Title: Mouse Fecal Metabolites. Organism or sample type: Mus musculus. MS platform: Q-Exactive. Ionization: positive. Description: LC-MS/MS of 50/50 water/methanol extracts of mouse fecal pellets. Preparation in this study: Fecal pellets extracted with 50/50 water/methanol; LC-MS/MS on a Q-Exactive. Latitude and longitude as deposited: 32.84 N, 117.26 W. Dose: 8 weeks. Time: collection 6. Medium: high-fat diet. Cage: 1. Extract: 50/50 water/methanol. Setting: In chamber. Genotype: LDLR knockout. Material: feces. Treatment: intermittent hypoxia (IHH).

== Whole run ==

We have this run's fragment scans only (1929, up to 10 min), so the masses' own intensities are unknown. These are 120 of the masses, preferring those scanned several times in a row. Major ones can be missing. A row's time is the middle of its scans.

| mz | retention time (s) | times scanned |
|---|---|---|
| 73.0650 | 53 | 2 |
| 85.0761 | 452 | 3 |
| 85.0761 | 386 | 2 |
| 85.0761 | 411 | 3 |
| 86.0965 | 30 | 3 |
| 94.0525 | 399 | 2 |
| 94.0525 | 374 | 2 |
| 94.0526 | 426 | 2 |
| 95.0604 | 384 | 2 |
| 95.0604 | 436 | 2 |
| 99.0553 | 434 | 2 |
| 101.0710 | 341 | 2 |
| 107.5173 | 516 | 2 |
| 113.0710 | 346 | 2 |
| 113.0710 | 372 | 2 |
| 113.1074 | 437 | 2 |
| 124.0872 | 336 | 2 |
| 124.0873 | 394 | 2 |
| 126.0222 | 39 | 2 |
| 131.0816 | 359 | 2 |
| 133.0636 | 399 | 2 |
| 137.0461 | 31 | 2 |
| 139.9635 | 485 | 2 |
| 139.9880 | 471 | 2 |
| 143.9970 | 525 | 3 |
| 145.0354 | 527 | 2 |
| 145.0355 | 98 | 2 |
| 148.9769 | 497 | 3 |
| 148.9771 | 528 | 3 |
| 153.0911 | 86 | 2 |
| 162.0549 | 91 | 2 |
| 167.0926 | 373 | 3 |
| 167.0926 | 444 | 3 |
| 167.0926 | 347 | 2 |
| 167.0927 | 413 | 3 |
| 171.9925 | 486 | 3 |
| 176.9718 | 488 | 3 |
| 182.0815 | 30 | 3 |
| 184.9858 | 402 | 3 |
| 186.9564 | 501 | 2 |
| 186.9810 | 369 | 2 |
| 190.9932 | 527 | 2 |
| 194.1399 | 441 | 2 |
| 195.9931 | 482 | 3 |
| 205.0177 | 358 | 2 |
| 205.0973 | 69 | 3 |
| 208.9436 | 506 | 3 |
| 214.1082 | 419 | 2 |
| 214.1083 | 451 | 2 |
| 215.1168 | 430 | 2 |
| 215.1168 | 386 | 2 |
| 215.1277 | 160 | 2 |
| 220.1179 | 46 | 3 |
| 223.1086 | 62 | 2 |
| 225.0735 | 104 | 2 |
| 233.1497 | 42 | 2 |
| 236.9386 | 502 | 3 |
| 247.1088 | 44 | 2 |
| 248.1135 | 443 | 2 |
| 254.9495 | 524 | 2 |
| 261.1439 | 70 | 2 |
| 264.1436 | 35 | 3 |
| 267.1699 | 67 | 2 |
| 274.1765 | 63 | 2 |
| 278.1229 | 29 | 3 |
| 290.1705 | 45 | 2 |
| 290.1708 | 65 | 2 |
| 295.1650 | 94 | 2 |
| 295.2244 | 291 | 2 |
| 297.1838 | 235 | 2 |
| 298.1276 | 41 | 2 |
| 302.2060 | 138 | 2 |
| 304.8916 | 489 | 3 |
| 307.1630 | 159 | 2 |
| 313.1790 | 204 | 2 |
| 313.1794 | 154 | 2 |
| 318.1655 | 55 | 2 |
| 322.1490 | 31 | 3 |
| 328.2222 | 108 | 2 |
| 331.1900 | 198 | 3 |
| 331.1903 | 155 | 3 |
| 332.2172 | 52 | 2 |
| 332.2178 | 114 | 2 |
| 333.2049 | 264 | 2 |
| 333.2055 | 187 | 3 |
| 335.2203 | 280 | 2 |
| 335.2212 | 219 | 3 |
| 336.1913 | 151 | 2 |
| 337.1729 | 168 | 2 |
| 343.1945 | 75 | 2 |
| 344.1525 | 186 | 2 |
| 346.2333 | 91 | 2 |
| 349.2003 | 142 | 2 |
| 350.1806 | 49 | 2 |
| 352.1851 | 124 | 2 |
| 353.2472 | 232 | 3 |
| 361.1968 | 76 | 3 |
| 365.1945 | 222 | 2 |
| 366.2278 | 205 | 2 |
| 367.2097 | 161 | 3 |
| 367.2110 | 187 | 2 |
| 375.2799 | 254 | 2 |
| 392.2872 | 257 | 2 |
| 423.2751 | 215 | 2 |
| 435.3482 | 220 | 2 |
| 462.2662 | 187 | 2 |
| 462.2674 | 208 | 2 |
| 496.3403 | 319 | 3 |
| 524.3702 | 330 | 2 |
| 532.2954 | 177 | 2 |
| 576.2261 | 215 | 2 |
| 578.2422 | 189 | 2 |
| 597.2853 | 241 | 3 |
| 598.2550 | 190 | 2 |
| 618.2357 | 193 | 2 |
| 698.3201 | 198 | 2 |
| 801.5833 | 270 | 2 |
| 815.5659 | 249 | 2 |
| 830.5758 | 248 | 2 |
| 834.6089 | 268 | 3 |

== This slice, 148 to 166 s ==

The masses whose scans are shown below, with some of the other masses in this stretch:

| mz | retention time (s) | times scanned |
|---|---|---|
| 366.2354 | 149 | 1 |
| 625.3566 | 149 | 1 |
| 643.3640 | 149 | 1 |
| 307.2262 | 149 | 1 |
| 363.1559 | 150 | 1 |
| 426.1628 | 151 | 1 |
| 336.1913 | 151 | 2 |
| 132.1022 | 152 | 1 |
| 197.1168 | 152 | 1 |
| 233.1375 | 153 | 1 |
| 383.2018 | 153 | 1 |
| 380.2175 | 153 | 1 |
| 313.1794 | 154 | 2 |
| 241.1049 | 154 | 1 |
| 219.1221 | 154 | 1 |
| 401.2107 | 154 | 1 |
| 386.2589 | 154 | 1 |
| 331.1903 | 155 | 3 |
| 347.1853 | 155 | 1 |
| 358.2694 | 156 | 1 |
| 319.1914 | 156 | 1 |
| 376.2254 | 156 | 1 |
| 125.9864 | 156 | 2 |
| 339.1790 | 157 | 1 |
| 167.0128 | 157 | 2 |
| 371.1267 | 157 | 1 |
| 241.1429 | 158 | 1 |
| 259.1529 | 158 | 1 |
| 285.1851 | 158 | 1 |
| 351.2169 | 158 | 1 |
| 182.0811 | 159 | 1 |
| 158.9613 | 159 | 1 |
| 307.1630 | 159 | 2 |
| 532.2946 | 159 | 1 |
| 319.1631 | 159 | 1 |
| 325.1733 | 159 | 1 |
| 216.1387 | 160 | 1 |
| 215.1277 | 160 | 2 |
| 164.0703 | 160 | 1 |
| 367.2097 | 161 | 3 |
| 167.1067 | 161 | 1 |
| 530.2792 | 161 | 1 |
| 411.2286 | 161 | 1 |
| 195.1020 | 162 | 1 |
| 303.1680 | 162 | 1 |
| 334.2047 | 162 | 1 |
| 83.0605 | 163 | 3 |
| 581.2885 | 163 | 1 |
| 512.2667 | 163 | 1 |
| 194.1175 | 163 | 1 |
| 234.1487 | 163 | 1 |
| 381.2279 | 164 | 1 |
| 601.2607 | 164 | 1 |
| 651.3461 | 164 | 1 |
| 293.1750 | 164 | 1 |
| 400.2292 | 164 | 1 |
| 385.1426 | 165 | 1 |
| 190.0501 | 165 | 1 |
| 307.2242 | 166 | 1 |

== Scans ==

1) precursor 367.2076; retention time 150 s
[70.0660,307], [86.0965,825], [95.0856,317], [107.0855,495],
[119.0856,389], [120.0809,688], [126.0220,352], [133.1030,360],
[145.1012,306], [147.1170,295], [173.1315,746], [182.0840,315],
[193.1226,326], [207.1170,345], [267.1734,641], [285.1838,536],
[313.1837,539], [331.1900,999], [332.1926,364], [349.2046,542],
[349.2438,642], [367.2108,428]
By mass alone: 147.1170 C11H15+, 145.1012 C11H13+, 120.0809 C8H10N+, 119.0856 C9H11+, 107.0855 C8H11+, 95.0856 C7H11+, 86.0965 C5H12N+, 70.0660 C4H8N+. Possible markers: 120.0809 (phenylalanine immonium), 86.0965 (leucine or isoleucine immonium), 70.0660 (proline immonium).

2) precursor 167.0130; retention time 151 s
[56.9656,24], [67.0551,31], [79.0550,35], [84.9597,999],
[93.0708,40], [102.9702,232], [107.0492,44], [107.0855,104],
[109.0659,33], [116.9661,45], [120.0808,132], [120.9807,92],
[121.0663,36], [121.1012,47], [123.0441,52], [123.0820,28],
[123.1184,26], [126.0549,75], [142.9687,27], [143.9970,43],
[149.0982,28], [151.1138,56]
Likely calcium adduct ion: CaC5H7N2O2+.

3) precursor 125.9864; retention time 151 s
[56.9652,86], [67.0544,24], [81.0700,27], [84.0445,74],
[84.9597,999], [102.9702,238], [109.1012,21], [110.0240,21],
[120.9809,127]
Likely calcium adduct ion: CaC3H4NO2+.

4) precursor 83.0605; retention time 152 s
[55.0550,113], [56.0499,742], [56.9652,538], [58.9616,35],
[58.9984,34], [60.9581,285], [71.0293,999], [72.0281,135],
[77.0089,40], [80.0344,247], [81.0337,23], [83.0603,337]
Composition C4H7N2+; not identified further. This scan alone may not settle the call. Much of the strong signal is not assigned to this ion.

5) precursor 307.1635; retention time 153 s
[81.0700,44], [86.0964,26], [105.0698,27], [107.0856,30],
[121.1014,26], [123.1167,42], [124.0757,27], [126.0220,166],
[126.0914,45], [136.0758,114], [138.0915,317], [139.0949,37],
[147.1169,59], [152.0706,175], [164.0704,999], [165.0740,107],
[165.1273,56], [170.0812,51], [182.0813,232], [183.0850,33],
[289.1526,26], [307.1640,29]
Composition C16H23N2O4+; not identified further.
Peak assignments:
81.0700 = C6H9+
123.1167 = C9H15+
126.0914 = C7H12NO+
136.0758 = C8H10NO+
138.0915 = C8H12NO+
147.1169 = C11H15+
152.0706 = C8H10NO2+
164.0704 = C9H10NO2+
165.1273 = C11H17O+
170.0812 = C8H12NO3+
182.0813 = C9H12NO3+
307.1640 = C16H23N2O4+ precursor

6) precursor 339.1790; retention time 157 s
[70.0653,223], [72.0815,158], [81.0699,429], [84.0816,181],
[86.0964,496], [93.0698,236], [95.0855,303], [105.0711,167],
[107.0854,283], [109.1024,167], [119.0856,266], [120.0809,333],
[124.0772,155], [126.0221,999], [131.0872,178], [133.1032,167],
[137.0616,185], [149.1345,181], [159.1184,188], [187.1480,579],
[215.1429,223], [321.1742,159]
By mass alone: 120.0809 C8H10N+, 119.0856 C9H11+, 107.0854 C8H11+, 95.0855 C7H11+, 93.0698 C7H9+, 86.0964 C5H12N+, 84.0816 C5H10N+, 81.0699 C6H9+, 72.0815 C4H10N+, 70.0653 C4H8N+. Possible markers: 120.0809 (phenylalanine immonium), 86.0964 (leucine or isoleucine immonium), 84.0816 (lysine or pipecolate immonium).

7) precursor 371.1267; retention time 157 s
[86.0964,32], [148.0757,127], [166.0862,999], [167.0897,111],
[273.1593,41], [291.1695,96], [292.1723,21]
Formula candidates: C16H23N2O6S+, score 0.35.

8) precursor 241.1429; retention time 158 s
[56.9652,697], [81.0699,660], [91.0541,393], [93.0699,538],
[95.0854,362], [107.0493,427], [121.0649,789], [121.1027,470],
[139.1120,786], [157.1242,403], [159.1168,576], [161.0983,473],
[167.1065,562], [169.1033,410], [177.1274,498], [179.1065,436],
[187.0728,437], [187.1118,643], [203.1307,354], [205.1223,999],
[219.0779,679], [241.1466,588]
Neutral losses: 2 H2O to 205.1223, 3 H2O to 187.1118, CH2O2 + H2O to 177.1274, C6H10O4 to 95.0854. By mass alone: 95.0854 C7H11+, 93.0699 C7H9+, 91.0541 C7H7+, 81.0699 C6H9+. Possible markers: 91.0541 (benzyl or tropylium).

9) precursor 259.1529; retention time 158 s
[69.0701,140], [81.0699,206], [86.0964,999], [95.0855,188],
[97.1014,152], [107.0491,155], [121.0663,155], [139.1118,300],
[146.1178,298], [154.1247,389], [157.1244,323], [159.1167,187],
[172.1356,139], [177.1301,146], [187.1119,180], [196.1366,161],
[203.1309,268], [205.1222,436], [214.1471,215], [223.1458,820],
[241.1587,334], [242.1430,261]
Neutral losses: 3 H2O to 205.1222, C6H10O5 to 97.1014. By mass alone: 159.1167 C12H15+, 97.1014 C7H13+, 95.0855 C7H11+, 86.0964 C5H12N+, 81.0699 C6H9+, 69.0701 C5H9+. Possible markers: 86.0964 (leucine or isoleucine immonium).

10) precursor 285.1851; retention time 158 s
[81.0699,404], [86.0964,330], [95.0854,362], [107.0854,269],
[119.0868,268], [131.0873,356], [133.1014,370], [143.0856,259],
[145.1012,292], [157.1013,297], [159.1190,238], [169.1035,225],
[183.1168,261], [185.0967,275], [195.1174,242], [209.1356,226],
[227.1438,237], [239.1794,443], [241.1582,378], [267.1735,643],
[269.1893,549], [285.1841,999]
Neutral losses: H2O to 267.1735, CH2O2 to 239.1794. By mass alone: 157.1013 C12H13+, 145.1012 C11H13+, 143.0856 C11H11+, 133.1014 C10H13+, 107.0854 C8H11+, 95.0854 C7H11+, 86.0964 C5H12N+, 81.0699 C6H9+. Possible markers: 86.0964 (leucine or isoleucine immonium).

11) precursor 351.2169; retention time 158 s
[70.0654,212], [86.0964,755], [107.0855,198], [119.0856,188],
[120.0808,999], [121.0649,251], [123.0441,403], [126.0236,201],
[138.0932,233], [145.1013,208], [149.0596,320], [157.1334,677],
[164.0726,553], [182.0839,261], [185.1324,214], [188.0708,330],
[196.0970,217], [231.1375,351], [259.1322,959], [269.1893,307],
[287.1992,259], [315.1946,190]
Neutral losses: 2 H2O to 315.1946. By mass alone: 145.1013 C11H13+, 120.0808 C8H10N+, 119.0856 C9H11+, 107.0855 C8H11+, 86.0964 C5H12N+, 70.0654 C4H8N+. Possible markers: 120.0808 (phenylalanine immonium), 86.0964 (leucine or isoleucine immonium), 70.0654 (proline immonium).

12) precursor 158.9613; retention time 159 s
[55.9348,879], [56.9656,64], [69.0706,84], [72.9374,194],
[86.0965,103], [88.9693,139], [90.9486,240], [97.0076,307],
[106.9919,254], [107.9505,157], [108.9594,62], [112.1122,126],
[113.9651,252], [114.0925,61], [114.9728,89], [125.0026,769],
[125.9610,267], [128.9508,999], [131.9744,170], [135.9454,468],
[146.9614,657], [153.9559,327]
Likely salt cluster ion.

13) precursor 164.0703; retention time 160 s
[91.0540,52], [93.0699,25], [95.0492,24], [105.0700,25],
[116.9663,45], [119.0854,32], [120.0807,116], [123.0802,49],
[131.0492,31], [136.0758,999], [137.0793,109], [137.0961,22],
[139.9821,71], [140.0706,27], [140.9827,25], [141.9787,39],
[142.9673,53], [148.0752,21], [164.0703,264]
[M+H-H2O]+ of C9H11NO3; a weak lead is Tyrosine, NC(Cc1ccc(O)cc1)C(=O)O or something close to it.
Peak assignments:
91.0540 = C7H7+ loss of C2H3NO2
120.0807 = C8H10N+ loss of CO2
136.0758 = C8H10NO+ loss of CO
164.0703 = C9H10NO2+ precursor
Chance of each structure for C9H11NO3 [M+H-H2O]+:
Tyrosine, NC(Cc1ccc(O)cc1)C(=O)O 7%
3-Hydroxyphenylalanine, NC(Cc1cccc(O)c1)C(=O)O 3%
none of these 90%

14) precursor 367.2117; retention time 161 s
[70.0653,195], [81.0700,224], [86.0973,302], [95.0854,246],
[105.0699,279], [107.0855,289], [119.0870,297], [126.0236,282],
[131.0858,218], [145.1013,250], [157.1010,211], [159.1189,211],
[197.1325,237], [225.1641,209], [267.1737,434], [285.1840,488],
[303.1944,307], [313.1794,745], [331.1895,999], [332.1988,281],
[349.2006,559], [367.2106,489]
Neutral losses: H2O to 349.2006, 2 H2O to 331.1895, 3 H2O to 313.1794, CH2O2 + H2O to 303.1944. By mass alone: 157.1010 C12H13+, 145.1013 C11H13+, 131.0858 C10H11+, 107.0855 C8H11+, 105.0699 C8H9+, 95.0854 C7H11+, 86.0973 C5H12N+, 81.0700 C6H9+, 70.0653 C4H8N+. Possible markers: 86.0973 (leucine or isoleucine immonium), 70.0653 (proline immonium). Formula candidates: C21H27N4O2+, score 0.12.

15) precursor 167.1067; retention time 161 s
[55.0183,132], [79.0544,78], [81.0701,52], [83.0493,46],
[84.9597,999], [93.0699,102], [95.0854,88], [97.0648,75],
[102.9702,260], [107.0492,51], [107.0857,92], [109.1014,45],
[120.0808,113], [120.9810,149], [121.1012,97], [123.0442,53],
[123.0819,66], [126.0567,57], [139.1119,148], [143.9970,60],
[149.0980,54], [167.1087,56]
Neutral losses: CO to 139.1119. By mass alone: 121.1012 C9H13+, 120.0808 C8H10N+, 107.0857 C8H11+, 95.0854 C7H11+, 93.0699 C7H9+, 81.0701 C6H9+, 79.0544 C6H7+, 55.0183 C3H3O+.

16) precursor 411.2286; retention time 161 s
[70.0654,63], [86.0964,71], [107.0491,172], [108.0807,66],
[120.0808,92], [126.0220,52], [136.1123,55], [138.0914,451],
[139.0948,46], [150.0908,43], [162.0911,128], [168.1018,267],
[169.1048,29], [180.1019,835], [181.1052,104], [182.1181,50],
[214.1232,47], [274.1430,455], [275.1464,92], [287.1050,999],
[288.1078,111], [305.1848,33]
Ion C24H31N2O4+, likely [M+H]+ of C24H30N2O4; structure open. This scan alone may not settle the call.
Peak assignments:
70.0654 = C4H8N+
86.0964 = C5H12N+
107.0491 = C7H7O+
108.0807 = C7H10N+
120.0808 = C8H10N+
136.1123 = C9H14N+
138.0914 = C8H12NO+
150.0908 = C9H12NO+
162.0911 = C10H12NO+
168.1018 = C9H14NO2+
180.1019 = C10H14NO2+
182.1181 = C10H16NO2+
214.1232 = C14H16NO+
274.1430 = C16H20NO3+

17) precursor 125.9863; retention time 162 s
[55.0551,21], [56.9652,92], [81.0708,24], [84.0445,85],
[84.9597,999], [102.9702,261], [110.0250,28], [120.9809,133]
Likely calcium adduct ion: CaC3H4NO2+.

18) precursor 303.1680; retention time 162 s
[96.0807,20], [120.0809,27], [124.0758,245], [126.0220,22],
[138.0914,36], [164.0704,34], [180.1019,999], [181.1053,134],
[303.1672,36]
Ion formula probably C17H23N2O3+.
Peak assignments:
124.0758 = C7H10NO+
180.1019 = C10H14NO2+
303.1672 = C17H23N2O3+ precursor

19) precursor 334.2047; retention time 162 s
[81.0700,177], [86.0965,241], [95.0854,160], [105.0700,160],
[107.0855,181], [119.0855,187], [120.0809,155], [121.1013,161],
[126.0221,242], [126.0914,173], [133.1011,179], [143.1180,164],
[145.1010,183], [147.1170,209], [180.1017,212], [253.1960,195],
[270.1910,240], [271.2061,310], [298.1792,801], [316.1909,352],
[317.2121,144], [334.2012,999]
By mass alone: 147.1170 C11H15+, 145.1010 C11H13+, 133.1011 C10H13+, 121.1013 C9H13+, 120.0809 C8H10N+, 119.0855 C9H11+, 107.0855 C8H11+, 105.0700 C8H9+, 95.0854 C7H11+, 86.0965 C5H12N+, 81.0700 C6H9+. Possible markers: 120.0809 (phenylalanine immonium), 86.0965 (leucine or isoleucine immonium).

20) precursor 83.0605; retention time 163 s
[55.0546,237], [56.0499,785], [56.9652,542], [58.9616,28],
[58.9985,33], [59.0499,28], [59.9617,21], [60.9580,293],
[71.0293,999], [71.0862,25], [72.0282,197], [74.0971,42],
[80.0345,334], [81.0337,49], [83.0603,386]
Composition C4H7N2+; not identified further. This scan alone may not settle the call. Much of the strong signal is not assigned to this ion.

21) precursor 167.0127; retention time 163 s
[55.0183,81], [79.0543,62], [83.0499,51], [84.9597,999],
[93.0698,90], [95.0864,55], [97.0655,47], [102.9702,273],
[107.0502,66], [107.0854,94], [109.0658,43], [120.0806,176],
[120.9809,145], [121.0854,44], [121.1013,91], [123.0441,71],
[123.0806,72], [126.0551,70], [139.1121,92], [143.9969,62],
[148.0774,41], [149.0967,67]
Likely inorganic or metal-containing ion. This scan alone may not settle the call.

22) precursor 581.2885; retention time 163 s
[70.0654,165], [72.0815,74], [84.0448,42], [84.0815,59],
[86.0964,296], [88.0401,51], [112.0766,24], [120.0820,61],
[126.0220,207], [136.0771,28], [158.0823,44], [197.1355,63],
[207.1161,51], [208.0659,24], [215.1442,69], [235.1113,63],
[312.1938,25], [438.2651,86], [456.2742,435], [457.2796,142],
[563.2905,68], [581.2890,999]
By mass alone: 112.0766 C6H10NO+, 88.0401 C3H6NO2+, 86.0964 C5H12N+, 84.0815 C5H10N+, 84.0448 C4H6NO+, 72.0815 C4H10N+, 70.0654 C4H8N+. Possible markers: 86.0964 (leucine or isoleucine immonium), 70.0654 (proline immonium).

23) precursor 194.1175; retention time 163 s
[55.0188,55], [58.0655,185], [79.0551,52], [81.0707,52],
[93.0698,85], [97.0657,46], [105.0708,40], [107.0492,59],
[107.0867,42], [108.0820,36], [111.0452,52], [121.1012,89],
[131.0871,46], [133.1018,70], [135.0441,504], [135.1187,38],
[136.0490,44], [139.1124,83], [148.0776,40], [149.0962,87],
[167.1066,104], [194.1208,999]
Neutral losses: HCN to 167.1066, CH3NO to 149.0962, C3H9N to 135.0441. Formula candidates: C11H16NO2+, score 0.83. If right, neutral C11H15NO2, [M+H]+. Under C11H16NO2+: fragments: 167.1066 C10H15O2+, 149.0962 C10H13O+, 139.1124 C9H15O+, 135.0441 C8H7O2+, 133.1018 C10H13+, 121.1012 C9H13+, 107.0492 C7H7O+, 105.0708 C8H9+, 97.0657 C6H9O+, 93.0698 C7H9+, 81.0707 C6H9+, 79.0551 C6H7+, 58.0655 C3H8N+, 55.0188 C3H3O+.

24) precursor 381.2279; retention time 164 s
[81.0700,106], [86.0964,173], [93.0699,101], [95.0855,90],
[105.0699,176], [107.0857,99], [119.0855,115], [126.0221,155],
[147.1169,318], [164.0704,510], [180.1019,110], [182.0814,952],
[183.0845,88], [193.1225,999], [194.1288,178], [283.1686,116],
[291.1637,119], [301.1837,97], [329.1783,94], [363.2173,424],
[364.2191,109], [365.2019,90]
Neutral losses: H2O to 363.2173. By mass alone: 147.1169 C11H15+, 119.0855 C9H11+, 107.0857 C8H11+, 105.0699 C8H9+, 95.0855 C7H11+, 93.0699 C7H9+, 86.0964 C5H12N+, 81.0700 C6H9+. Possible markers: 86.0964 (leucine or isoleucine immonium).

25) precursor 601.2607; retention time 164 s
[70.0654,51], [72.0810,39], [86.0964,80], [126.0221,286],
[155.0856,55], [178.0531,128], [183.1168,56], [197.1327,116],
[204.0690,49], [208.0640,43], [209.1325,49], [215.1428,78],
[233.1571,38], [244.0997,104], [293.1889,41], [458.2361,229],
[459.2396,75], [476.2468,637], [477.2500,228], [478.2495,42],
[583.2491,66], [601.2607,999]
Neutral losses: H2O to 583.2491. By mass alone: 155.0856 C12H11+, 86.0964 C5H12N+, 72.0810 C4H10N+, 70.0654 C4H8N+. Formula candidates: C27H41N2O13+, score 0.16.

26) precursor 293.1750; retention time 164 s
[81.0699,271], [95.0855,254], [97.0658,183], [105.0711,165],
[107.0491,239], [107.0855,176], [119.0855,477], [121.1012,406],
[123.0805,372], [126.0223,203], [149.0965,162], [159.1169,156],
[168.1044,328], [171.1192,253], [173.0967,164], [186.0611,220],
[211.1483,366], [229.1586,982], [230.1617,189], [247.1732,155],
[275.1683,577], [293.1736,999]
Neutral losses: CH2O2 + H2O to 229.1586. By mass alone: 159.1169 C12H15+, 149.0965 C10H13O+, 121.1012 C9H13+, 119.0855 C9H11+, 107.0855 C8H11+, 97.0658 C6H9O+, 95.0855 C7H11+, 81.0699 C6H9+.

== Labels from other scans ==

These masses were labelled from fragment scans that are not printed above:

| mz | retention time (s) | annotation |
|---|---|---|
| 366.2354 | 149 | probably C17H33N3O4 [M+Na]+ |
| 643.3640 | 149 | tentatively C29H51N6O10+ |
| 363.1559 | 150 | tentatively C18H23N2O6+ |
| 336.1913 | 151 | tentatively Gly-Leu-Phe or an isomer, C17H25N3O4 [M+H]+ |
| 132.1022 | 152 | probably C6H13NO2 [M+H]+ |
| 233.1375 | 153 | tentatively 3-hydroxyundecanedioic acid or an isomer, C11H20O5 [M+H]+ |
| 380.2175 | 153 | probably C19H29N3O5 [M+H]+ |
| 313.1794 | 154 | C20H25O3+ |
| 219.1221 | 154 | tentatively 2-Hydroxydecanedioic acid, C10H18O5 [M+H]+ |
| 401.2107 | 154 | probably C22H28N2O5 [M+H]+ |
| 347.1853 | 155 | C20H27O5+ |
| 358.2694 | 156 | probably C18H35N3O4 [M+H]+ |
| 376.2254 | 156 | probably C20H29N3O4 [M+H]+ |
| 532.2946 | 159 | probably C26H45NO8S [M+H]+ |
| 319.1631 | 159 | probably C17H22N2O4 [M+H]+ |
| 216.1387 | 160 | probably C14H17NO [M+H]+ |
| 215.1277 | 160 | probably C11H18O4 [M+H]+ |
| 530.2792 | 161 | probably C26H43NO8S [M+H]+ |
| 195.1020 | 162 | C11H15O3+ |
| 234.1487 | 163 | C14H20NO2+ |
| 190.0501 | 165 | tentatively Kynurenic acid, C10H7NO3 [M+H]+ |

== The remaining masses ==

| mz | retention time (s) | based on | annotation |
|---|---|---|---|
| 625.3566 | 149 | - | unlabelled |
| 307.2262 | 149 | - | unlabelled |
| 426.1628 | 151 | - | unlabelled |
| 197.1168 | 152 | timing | probably [M+H-2H2O]+ of the molecule that gives 233.1375 (tentatively 3-hydroxyundecanedioic acid or an isomer) |
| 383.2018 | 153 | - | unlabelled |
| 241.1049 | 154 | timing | probably [M+Na]+ of the molecule that gives 219.1221 (tentatively 2-Hydroxydecanedioic acid) |
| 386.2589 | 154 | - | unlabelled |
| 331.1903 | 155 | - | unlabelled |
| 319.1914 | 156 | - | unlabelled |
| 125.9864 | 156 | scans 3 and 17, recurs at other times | probably a calcium adduct ion (perhaps background, or a peak's tail) |
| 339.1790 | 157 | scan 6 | unlabelled |
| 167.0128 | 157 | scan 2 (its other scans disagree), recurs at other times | probably a calcium adduct ion (perhaps background, or a peak's tail) |
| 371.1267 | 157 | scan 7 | unlabelled |
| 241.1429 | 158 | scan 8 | unlabelled |
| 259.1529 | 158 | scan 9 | unlabelled |
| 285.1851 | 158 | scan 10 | unlabelled |
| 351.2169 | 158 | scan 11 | unlabelled |
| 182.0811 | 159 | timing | probably [M+H]+ of the molecule that gives 164.0703 (tentatively Tyrosine or an isomer) |
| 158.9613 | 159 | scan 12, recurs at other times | probably a salt cluster ion (perhaps background, or a peak's tail) |
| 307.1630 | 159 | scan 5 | C16H23N2O4+ |
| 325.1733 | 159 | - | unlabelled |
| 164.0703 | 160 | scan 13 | tentatively Tyrosine or an isomer, C9H11NO3 [M+H-H2O]+ |
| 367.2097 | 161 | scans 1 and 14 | unlabelled |
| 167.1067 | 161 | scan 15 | unlabelled |
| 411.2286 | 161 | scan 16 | probably C24H30N2O4 [M+H]+ |
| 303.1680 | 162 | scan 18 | tentatively C17H23N2O3+ |
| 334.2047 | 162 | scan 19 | unlabelled |
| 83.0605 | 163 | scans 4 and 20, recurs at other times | probably C4H7N2+ (the spectrum may be mixed) (perhaps background, or a peak's tail) |
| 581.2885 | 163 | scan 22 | unlabelled |
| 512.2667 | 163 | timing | probably [M+H-H2O]+ of the molecule that gives 530.2792 (C26H43NO8S) |
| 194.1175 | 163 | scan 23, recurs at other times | unlabelled (perhaps background, or a peak's tail) |
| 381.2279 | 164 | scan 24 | unlabelled |
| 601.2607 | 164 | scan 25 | unlabelled |
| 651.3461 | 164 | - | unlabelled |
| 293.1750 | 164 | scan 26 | unlabelled |
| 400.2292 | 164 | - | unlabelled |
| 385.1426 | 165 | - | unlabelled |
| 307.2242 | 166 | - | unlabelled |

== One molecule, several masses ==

- At 153 s, 2 masses probably come from one molecule, tentatively 3-hydroxyundecanedioic acid or an isomer (C11H20O5): 233.1375 [M+H]+ and 197.1168 [M+H-2H2O]+.
- At 154 s, 2 masses probably come from one molecule, tentatively 2-Hydroxydecanedioic acid (C10H18O5): 219.1221 [M+H]+ and 241.1049 [M+Na]+.
- At 160 s, 2 masses probably come from one molecule, tentatively Tyrosine or an isomer (C9H11NO3): 164.0703 [M+H-H2O]+ and 182.0811 [M+H]+.
- At 161 s, 2 masses probably come from one molecule, C26H43NO8S: 530.2792 [M+H]+ and 512.2667 [M+H-H2O]+.